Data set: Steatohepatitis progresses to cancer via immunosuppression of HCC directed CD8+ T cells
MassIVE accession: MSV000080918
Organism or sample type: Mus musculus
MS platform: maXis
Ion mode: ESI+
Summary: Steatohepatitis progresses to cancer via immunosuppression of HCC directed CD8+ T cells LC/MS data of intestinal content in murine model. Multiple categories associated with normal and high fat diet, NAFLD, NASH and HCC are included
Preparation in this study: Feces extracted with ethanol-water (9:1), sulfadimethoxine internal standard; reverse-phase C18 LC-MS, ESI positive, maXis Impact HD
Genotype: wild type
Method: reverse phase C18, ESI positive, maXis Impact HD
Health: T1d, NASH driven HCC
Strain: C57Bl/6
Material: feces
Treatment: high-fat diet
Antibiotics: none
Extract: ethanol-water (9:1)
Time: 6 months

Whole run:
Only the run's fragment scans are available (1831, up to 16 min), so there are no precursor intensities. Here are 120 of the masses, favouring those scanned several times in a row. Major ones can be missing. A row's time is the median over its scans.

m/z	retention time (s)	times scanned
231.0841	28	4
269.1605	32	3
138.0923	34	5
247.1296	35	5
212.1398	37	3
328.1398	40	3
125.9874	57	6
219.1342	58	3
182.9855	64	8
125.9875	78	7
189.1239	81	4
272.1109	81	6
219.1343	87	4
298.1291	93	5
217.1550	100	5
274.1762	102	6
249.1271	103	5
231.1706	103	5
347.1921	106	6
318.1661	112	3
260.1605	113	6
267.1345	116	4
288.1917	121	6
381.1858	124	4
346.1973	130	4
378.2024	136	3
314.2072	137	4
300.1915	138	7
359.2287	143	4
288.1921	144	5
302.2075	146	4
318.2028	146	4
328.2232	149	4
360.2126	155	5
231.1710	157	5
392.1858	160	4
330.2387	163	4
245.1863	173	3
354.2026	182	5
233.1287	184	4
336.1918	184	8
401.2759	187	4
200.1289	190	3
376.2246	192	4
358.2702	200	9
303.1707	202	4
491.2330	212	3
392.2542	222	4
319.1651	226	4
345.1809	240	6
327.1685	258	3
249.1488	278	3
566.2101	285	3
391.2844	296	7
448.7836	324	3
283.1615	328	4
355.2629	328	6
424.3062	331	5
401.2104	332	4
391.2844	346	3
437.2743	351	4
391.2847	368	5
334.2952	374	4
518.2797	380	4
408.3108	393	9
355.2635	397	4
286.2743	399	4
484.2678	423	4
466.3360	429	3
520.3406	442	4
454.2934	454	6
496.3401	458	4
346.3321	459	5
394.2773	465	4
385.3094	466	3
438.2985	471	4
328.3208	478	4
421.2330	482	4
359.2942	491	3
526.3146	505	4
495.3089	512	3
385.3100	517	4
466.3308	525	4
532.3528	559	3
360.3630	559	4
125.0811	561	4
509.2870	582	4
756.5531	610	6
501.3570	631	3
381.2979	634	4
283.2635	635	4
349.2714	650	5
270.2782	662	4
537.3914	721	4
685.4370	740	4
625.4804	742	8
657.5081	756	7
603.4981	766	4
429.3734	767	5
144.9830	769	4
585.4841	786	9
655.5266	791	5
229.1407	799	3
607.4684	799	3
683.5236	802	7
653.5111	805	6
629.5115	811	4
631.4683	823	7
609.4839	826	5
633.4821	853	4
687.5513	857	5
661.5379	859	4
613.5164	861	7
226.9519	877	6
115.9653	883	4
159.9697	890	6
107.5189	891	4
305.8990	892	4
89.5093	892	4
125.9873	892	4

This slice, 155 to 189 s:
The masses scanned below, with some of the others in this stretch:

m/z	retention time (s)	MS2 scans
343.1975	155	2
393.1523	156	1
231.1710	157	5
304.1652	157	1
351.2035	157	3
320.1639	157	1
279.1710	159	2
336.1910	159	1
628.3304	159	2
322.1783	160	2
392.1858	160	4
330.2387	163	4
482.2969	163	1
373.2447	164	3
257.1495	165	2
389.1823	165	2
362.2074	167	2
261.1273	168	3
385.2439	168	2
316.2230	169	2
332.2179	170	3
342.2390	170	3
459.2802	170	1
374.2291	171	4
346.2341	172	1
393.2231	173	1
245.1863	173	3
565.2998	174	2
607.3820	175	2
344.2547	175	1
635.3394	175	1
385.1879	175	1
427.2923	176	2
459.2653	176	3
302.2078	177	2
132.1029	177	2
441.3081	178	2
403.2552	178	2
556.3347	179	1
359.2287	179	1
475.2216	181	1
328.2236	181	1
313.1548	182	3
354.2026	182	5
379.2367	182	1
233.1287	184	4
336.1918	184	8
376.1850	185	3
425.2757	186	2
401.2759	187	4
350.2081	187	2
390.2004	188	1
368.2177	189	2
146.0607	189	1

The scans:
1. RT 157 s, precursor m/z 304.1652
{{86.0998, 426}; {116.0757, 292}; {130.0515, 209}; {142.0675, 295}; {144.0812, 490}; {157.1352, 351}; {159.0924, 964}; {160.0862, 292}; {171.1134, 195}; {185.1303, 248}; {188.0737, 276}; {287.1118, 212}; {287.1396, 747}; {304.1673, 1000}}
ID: Best ion formula, uncertain: C16H22N3O3+. Estimated probability 0.60.
Peak formulas, by exact mass:
  130.0515 = C5H8NO3+ (C11H14N2 lost)
  144.0812 = C10H10N+ (C6H12N2O3 lost)
  157.1352 = C8H17N2O+ (C8H5NO2 lost)
  159.0924 = C10H11N2+ (C6H11NO3 lost)
  171.1134 = C8H15N2O2+ (C8H7NO lost)
  185.1303 = C9H17N2O2+ (C7H5NO lost)
  287.1396 = C16H19N2O3+ (NH3 lost)
  304.1673 = precursor
Possible structures for C16H21N3O3 [M+H]+ (probability):
  tryptophylvaline, CC(C)C(NC(=O)C(N)Cc1c[nH]c2ccccc12)C(=O)O 20%
  Val-trp, CC(C)C(N)C(=O)NC(Cc1c[nH]c2ccccc12)C(=O)O 7%
  2-(2-aminopentanoylamino)-3-(1H-indol-3-yl)propanoic acid, CCCC(N)C(=O)NC(Cc1c[nH]c2ccccc12)C(=O)O 6%
  CCCC(NC(=O)C(N)Cc1c[nH]c2ccccc12)C(=O)O (in silico) 3%
  not listed 64%

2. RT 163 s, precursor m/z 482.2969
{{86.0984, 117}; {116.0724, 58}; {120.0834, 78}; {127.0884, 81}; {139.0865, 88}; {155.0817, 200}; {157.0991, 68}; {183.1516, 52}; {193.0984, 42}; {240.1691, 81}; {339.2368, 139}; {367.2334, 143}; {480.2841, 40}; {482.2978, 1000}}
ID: Ion C23H40N5O6+, likely [M+H]+ of C23H39N5O6; structure open. Estimated probability 0.93.
Peak formulas, by exact mass:
  116.0724 = C5H10NO2+
  127.0884 = C6H11N2O+
  139.0865 = C5H9N5+•
  155.0817 = C7H11N2O2+
  157.0991 = C7H13N2O2+
  193.0984 = C10H13N2O2+
  240.1691 = C7H22N5O4+
  482.2978 = precursor

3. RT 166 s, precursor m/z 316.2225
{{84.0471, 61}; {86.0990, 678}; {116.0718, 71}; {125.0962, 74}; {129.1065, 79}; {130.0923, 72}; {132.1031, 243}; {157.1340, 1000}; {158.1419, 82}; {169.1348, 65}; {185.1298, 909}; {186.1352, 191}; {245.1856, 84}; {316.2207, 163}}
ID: Ion C15H30N3O4+, likely [M+H]+ of C15H29N3O4; structure open. Estimated probability 0.95.
Peak formulas, by exact mass:
  116.0718 = C5H10NO2+
  125.0962 = C8H13O+ (C7H17N3O3 lost)
  132.1031 = C6H14NO2+ (C9H16N2O2 lost)
  157.1340 = C8H17N2O+ (C7H13NO3 lost)
  169.1348 = C9H17N2O+ (C6H13NO3 lost)
  185.1298 = C9H17N2O2+ (C6H13NO2 lost)
Possible structures for C15H29N3O4 [M+H]+ (probability):
  Ala-Leu-Leu, CC(C)CC(NC(=O)C(CC(C)C)NC(=O)C(C)N)C(=O)O 6%
  Ala-Ile-Ile, CCC(C)C(NC(=O)C(NC(=O)C(C)N)C(C)CC)C(=O)O 4%
  Ala-Leu-Ile, CCC(C)C(NC(=O)C(CC(C)C)NC(=O)C(C)N)C(=O)O 3%
  Ala-Ile-Leu, CCC(C)C(NC(=O)C(C)N)C(=O)NC(CC(C)C)C(=O)O 3%
  not listed 84%

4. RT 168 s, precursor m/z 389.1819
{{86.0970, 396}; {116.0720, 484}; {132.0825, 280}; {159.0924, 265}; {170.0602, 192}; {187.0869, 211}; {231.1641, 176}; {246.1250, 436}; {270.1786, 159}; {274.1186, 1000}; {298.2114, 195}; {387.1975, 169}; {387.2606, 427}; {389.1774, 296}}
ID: Best ion formula, uncertain: C19H25N4O5+.

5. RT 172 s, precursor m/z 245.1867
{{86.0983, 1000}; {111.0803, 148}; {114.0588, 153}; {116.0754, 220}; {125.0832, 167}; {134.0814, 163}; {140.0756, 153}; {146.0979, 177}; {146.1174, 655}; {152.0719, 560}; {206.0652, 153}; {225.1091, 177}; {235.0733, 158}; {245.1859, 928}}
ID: Fragments with one fitting formula: 134.0814 C5H12NO3+.

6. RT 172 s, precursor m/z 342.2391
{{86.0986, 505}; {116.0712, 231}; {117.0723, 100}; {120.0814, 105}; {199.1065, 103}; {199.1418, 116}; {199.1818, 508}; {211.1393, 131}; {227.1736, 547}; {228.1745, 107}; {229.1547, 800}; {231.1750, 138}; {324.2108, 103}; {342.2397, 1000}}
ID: Ion C17H32N3O4+, likely [M+H]+ of C17H31N3O4; structure open.

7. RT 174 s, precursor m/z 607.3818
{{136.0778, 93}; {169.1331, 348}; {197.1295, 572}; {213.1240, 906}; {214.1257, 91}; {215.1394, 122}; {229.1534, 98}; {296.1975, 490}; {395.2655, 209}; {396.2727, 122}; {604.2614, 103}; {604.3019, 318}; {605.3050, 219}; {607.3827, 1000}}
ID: [M+H]+ of C30H50N6O7; a weak lead is CC(C)C(NC(=O)C1CCCN1)C(=O)NC(C(=O)NC(C(=O)N1CCCC1C(=O)N1CCCC1C(=O)O)C(C)C)C(C)C or something close to it. Estimated probability 0.58. Class: Polypeptides.
Peak formulas, by exact mass:
  197.1295 = C10H17N2O2+
  213.1240 = C10H17N2O3+
  607.3827 = precursor

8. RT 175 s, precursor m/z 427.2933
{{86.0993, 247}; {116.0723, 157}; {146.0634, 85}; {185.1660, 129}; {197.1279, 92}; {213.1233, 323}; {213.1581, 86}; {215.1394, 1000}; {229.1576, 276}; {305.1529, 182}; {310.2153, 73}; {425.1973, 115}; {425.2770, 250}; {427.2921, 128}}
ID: Best ion formula, uncertain: C21H39N4O5+. This scan alone may not settle the call.

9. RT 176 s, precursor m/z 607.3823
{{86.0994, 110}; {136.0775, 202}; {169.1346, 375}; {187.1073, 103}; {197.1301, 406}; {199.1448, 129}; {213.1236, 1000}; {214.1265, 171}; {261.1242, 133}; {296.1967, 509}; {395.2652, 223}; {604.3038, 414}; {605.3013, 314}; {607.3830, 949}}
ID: Ion C30H51N6O7+, likely [M+H]+ of C30H50N6O7; structure open. Estimated probability 0.73.
Peak formulas, by exact mass:
  136.0775 = C8H10NO+
  169.1346 = C9H17N2O+
  197.1301 = C10H17N2O2+
  199.1448 = C10H19N2O2+
  213.1236 = C8H15N5O2+•
  395.2652 = C15H35N6O6+
  607.3830 = precursor
Possible structures for C30H50N6O7 [M+H]+ (probability):
  CC(C)C(NC(=O)C1CCCN1)C(=O)NC(C(=O)NC(C(=O)N1CCCC1C(=O)N1CCCC1C(=O)O)C(C)C)C(C)C 38%
  not listed 62%

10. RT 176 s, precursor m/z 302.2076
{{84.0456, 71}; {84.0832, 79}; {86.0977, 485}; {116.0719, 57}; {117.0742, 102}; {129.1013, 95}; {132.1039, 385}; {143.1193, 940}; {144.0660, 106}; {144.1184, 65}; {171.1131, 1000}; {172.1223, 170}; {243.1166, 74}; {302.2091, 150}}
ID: Ion C14H28N3O4+, likely [M+H]+ of C14H27N3O4; structure open. Estimated probability 0.96.
Peak formulas, by exact mass:
  84.0456 = C4H6NO+
  86.0977 = C5H12N+
  116.0719 = C5H10NO2+ (C9H18N2O2 lost)
  143.1193 = C7H15N2O+ (C7H13NO3 lost)
  144.0660 = C6H10NO3+ (C8H18N2O lost)
  171.1131 = C8H15N2O2+ (C6H13NO2 lost)
  302.2091 = precursor
Possible structures for C14H27N3O4 [M+H]+ (probability):
  Gly-Leu-Ile, CCC(C)C(NC(=O)C(CC(C)C)NC(=O)CN)C(=O)O 7%
  Gly-Leu-Leu, CC(C)CC(NC(=O)C(CC(C)C)NC(=O)CN)C(=O)O 5%
  CC(C)CC(N)C(=O)NCC(=O)NC(CC(C)C)C(=O)O 4%
  Gly-Ile-Leu, CCC(C)C(NC(=O)CN)C(=O)NC(CC(C)C)C(=O)O 4%
  Gly-Ile-Ile, CCC(C)C(NC(=O)C(NC(=O)CN)C(C)CC)C(=O)O 4%
  not listed 76%

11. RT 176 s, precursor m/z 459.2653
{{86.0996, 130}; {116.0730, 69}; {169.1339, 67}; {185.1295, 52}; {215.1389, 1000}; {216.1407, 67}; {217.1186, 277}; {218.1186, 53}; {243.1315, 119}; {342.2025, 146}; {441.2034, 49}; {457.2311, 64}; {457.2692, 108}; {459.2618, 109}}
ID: Best ion formula, uncertain: C21H39N4O5S+. This scan alone may not settle the call.

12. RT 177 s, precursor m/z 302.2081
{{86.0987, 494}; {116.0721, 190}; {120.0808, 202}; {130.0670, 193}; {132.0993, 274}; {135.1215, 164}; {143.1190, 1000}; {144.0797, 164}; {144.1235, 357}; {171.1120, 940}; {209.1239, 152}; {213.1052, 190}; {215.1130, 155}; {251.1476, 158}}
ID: Composition C14H28N3O4+; not identified further. This scan alone may not settle the call.

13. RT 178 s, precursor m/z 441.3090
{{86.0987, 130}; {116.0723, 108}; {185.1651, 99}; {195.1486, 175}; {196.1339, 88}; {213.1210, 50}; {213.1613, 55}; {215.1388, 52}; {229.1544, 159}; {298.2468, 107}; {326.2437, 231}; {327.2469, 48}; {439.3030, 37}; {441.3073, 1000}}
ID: Fragments with one fitting formula: 116.0723 C5H10NO2+.

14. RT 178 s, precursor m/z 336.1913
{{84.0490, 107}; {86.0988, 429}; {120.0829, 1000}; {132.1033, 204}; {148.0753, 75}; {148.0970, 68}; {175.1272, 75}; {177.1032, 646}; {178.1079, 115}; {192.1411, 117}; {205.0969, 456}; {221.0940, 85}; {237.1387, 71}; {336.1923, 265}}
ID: Composition C17H26N3O4+; not identified further. This scan alone may not settle the call.

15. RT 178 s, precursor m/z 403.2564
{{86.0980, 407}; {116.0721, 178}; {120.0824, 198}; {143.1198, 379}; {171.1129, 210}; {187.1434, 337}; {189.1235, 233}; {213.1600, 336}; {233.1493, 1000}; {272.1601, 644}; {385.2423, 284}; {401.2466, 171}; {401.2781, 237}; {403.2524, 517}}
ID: Fragments with one fitting formula: 120.0824 C8H10N+, 116.0721 C5H10NO2+.

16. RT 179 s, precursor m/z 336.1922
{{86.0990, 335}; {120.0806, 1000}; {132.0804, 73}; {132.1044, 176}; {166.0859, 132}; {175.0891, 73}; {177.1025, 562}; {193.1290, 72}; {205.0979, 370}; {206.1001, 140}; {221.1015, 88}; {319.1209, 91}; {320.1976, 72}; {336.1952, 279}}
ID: Composition C17H26N3O4+; not identified further. This scan alone may not settle the call.

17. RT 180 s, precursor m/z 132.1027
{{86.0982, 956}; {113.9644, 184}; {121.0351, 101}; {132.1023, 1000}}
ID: Composition C6H14NO2+; not identified further. This scan alone may not settle the call.

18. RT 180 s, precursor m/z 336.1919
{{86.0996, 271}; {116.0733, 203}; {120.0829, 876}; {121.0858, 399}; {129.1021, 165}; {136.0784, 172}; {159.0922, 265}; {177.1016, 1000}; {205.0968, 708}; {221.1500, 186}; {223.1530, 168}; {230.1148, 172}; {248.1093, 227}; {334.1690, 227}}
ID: Ion C17H26N3O4+, likely [M+H]+ of C17H25N3O4; structure open.

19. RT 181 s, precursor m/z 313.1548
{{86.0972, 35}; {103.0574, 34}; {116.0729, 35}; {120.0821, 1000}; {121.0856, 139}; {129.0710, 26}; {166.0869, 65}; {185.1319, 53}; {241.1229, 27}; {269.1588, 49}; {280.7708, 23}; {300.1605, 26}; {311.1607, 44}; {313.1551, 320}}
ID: Ion C18H21N2O3+, likely [M+H]+ of C18H20N2O3; structure open. This scan alone may not settle the call. Estimated probability 0.86.
Peak formulas, by exact mass:
  120.0821 = C8H10N+ (C10H11NO3 lost)
  166.0869 = C9H12NO2+ (C9H9NO lost)
  313.1551 = precursor
Possible structures for C18H20N2O3 [M+H]+ (probability):
  Phe-Phe, NC(Cc1ccccc1)C(=O)NC(Cc1ccccc1)C(=O)O 29%
  not listed 71%

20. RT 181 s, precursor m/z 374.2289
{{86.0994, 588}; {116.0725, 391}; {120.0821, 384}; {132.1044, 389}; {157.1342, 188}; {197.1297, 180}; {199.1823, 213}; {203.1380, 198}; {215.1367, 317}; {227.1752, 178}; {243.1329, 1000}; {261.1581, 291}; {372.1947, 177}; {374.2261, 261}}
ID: Best ion formula, uncertain: C17H32N3O6+.

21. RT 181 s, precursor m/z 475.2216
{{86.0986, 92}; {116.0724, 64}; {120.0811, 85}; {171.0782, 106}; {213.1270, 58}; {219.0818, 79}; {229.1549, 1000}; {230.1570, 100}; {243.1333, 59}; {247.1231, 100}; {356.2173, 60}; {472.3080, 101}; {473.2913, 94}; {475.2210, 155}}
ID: Composition C20H35N4O7S+; not identified further. This scan alone may not settle the call.

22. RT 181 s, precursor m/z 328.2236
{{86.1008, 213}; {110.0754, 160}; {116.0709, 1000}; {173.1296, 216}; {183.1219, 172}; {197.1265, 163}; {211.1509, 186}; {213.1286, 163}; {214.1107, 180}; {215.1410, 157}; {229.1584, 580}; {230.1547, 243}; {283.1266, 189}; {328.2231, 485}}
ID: Ion C16H30N3O4+, likely [M+H]+ of C16H29N3O4; structure open.

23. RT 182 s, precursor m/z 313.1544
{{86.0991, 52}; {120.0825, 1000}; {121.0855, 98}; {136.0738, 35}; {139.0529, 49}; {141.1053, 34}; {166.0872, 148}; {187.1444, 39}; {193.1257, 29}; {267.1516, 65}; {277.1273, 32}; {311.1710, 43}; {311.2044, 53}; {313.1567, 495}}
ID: Ion C18H21N2O3+, likely [M+H]+ of C18H20N2O3; structure open. This scan alone may not settle the call. Estimated probability 0.86.
Peak formulas, by exact mass:
  120.0825 = C8H10N+ (C10H11NO3 lost)
  166.0872 = C9H12NO2+ (C9H9NO lost)
  267.1516 = C17H19N2O+ (CH2O2 lost)
  313.1567 = precursor
Possible structures for C18H20N2O3 [M+H]+ (probability):
  Phe-Phe, NC(Cc1ccccc1)C(=O)NC(Cc1ccccc1)C(=O)O 29%
  not listed 71%

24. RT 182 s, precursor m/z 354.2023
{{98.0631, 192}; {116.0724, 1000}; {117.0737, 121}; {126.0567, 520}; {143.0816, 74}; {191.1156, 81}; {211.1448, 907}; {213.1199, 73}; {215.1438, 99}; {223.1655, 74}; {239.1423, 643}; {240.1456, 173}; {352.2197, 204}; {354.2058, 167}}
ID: Best ion formula, uncertain: C17H28N3O5+. This scan alone may not settle the call. Estimated probability 0.76.
Peak formulas, by exact mass:
  116.0724 = C5H10NO2+
  126.0567 = C6H8NO2+
  143.0816 = C6H11N2O2+
  211.1448 = C11H19N2O2+ (C6H9NO3 lost)
  215.1438 = C15H19O+ (C2H9N3O4 lost)
  239.1423 = C15H17N3+•
  354.2058 = precursor

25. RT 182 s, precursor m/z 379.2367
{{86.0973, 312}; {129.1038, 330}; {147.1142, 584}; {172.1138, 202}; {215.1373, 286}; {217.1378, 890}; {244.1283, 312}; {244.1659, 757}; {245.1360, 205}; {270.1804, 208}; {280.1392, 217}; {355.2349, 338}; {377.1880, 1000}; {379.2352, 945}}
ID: Fragments with one fitting formula: 172.1138 C12H14N+, 129.1038 C6H13N2O+, 86.0973 C5H12N+.

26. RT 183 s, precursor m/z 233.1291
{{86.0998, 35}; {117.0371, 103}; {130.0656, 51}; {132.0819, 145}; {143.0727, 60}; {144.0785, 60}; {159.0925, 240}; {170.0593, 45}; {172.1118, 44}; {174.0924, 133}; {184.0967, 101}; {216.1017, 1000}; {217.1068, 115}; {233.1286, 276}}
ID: Composition C13H17N2O2+; not identified further. This scan alone may not settle the call.

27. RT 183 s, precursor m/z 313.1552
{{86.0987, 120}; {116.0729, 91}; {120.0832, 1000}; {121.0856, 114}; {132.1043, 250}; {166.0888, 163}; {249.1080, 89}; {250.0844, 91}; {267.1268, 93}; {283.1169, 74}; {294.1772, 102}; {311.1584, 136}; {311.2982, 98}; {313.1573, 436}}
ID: Composition C18H21N2O3+; not identified further. Much of the strong signal is not assigned to this ion.

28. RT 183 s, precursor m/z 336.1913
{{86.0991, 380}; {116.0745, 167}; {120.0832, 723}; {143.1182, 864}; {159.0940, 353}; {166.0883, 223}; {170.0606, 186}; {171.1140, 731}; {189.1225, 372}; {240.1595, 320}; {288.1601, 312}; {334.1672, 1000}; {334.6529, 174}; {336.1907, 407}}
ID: Composition C17H26N3O4+; not identified further. This scan alone may not settle the call.

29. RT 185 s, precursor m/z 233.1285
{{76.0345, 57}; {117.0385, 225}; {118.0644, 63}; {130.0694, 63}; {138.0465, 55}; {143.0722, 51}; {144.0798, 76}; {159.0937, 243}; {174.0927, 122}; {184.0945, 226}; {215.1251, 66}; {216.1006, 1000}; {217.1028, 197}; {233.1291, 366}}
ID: Composition C13H17N2O2+; not identified further. This scan alone may not settle the call.

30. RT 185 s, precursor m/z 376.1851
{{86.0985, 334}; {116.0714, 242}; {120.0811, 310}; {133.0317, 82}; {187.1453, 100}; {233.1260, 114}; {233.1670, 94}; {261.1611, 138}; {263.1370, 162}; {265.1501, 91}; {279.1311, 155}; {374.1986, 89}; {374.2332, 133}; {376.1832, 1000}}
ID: Fragments with one fitting formula: 120.0811 C8H10N+, 116.0714 C5H10NO2+.

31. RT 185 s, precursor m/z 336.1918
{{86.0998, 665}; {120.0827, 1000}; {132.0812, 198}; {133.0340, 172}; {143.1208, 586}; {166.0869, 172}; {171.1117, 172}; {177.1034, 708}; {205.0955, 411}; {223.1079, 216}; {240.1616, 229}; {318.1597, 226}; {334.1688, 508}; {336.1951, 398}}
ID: Best ion formula, uncertain: C17H26N3O4+. Much of the strong signal is not assigned to this ion.

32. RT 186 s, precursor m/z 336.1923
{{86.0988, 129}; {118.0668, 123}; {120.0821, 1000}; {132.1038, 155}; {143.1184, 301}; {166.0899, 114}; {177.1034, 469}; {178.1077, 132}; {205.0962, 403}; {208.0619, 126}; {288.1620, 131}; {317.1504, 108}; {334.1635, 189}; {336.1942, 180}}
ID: Ion C17H26N3O4+, likely [M+H]+ of C17H25N3O4; structure open. Estimated probability 0.84.
Peak formulas, by exact mass:
  118.0668 = C8H8N+
  120.0821 = C8H10N+
  132.1038 = C6H14NO2+
  143.1184 = C7H15N2O+ (C10H11NO3 lost)
  177.1034 = C10H13N2O+ (C7H13NO3 lost)
  208.0619 = C10H10NO4+ (C7H16N2 lost)
  336.1942 = precursor
Possible structures for C17H25N3O4 [M+H]+ (probability):
  Phe-Gly-Leu, CC(C)CC(NC(=O)CNC(=O)C(N)Cc1ccccc1)C(=O)O 14%
  Leu-Gly-Phe, CC(C)CC(N)C(=O)NCC(=O)NC(Cc1ccccc1)C(=O)O 11%
  Gly-Phe-Leu, CC(C)CC(NC(=O)C(Cc1ccccc1)NC(=O)CN)C(=O)O 8%
  Gly-Leu-Phe, CC(C)CC(NC(=O)CN)C(=O)NC(Cc1ccccc1)C(=O)O 8%
  Ile-Gly-Phe, CCC(C)C(N)C(=O)NCC(=O)NC(Cc1ccccc1)C(=O)O 5%
  not listed 54%

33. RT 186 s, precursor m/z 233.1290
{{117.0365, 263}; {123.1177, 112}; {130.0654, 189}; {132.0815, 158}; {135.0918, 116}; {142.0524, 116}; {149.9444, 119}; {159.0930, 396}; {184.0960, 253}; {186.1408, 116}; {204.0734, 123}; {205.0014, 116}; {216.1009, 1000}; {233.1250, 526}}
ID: Fragments with one fitting formula: 159.0930 C10H11N2+, 135.0918 C8H11N2+, 132.0815 C9H10N+, 130.0654 C9H8N+, 123.1177 C9H15+.

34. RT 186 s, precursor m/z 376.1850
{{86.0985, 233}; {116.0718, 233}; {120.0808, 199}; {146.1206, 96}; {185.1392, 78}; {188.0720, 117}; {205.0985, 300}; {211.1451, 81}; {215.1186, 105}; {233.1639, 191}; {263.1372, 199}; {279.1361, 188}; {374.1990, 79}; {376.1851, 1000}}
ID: Ion C17H27N3NaO5+, likely [M+Na]+ of C17H27N3O5; structure open. This ion alone may not settle the call. Estimated probability 0.87.
Peak formulas, by exact mass:
  116.0718 = C5H10NO2+
  120.0808 = C8H10N+
  188.0720 = C11H10NO2+
  205.0985 = C11H13N2O2+ (C6H14NNaO3 lost)
  211.1451 = C11H19N2O2+ (C6H8NNaO3 lost)
  215.1186 = C13H15N2O+
  233.1639 = C12H22N2NaO+ (C5H5NO4 lost)
  263.1372 = C12H20N2NaO3+ (C5H7NO2 lost)
  279.1361 = C14H19N2O4+ (C3H8NNaO lost)
  376.1851 = precursor

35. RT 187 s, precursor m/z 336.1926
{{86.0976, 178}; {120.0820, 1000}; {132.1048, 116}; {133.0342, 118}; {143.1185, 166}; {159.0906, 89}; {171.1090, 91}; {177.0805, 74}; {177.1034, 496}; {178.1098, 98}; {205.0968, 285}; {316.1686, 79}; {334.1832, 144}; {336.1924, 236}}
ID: Appears at about the same time as scan 34, and together they fit one molecule, C17H27N3O5, as [M+Na]+ there and [M+H-H2O]+ here. So this ion is probably C17H26N3O4+.
Peak formulas, by exact mass:
  86.0976 = C5H12N+
  120.0820 = C8H10N+
  143.1185 = C7H15N2O+ (C10H11NO3 lost)
  177.1034 = C10H13N2O+ (C7H13NO3 lost)
  336.1924 = precursor
Possible structures for C17H25N3O4 [M+H]+ (probability):
  Phe-Gly-Leu, CC(C)CC(NC(=O)CNC(=O)C(N)Cc1ccccc1)C(=O)O 14%
  Gly-Phe-Leu, CC(C)CC(NC(=O)C(Cc1ccccc1)NC(=O)CN)C(=O)O 11%
  Leu-Gly-Phe, CC(C)CC(N)C(=O)NCC(=O)NC(Cc1ccccc1)C(=O)O 8%
  Gly-Leu-Phe, CC(C)CC(NC(=O)CN)C(=O)NC(Cc1ccccc1)C(=O)O 5%
  Phe-Gly-Ile, CCC(C)C(NC(=O)CNC(=O)C(N)Cc1ccccc1)C(=O)O 4%
  not listed 58%

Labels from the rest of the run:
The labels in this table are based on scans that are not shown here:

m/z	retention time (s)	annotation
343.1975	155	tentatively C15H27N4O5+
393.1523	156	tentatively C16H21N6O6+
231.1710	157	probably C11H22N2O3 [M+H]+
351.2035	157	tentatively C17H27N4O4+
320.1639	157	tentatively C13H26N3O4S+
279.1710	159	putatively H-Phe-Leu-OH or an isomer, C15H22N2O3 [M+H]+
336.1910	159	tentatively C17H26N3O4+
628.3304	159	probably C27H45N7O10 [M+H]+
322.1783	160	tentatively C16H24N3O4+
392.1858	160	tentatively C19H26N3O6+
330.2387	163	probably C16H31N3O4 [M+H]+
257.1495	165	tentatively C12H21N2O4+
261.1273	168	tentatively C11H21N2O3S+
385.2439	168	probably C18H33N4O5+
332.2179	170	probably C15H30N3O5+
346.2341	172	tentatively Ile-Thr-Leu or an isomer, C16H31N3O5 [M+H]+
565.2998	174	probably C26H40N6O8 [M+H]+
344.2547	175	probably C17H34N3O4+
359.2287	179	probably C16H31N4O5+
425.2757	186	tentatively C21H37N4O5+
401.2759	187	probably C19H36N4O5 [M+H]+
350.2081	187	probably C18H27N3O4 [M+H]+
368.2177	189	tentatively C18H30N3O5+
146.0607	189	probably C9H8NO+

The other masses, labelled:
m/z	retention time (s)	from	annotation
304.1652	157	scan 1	tentatively C16H22N3O3+
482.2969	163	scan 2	probably C23H39N5O6 [M+H]+
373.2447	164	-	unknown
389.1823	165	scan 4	tentatively C19H25N4O5+
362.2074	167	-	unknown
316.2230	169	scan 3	probably C15H29N3O4 [M+H]+
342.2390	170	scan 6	probably C17H31N3O4 [M+H]+
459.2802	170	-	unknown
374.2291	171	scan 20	tentatively C17H32N3O6+
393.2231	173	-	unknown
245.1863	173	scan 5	unknown
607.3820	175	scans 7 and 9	tentatively CC(C)C(NC(=O)C1CCCN1)C(=O)NC(C(=O)NC(C(=O)N1CCCC1C(=O)N1CCCC1C(=O)O)C(C)C)C(C)C or an isomer, C30H50N6O7 [M+H]+
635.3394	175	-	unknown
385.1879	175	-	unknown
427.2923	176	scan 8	tentatively C21H39N4O5+
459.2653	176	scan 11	tentatively C21H39N4O5S+
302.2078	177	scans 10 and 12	probably C14H27N3O4 [M+H]+
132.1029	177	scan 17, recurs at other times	probably C6H14NO2+ (perhaps background, or a peak's tail)
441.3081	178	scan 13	unknown
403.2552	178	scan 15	unknown
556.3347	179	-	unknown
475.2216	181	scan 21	probably C20H35N4O7S+
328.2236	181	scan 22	probably C16H29N3O4 [M+H]+
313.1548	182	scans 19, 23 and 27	probably C18H20N2O3 [M+H]+
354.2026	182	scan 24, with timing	probably [M+H]+ of the molecule that gives 376.1850 (C17H27N3O5)
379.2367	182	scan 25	unknown
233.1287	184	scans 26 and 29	probably C13H17N2O2+
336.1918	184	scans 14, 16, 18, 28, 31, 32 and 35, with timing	probably [M+H-H2O]+ of the molecule that gives 376.1850 (C17H27N3O5)
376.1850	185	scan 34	probably C17H27N3O5 [M+Na]+
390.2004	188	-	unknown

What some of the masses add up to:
- At 185 s, 3 masses probably come from one molecule, C17H27N3O5: 376.1850 [M+Na]+, 354.2026 [M+H]+ and 336.1918 [M+H-H2O]+.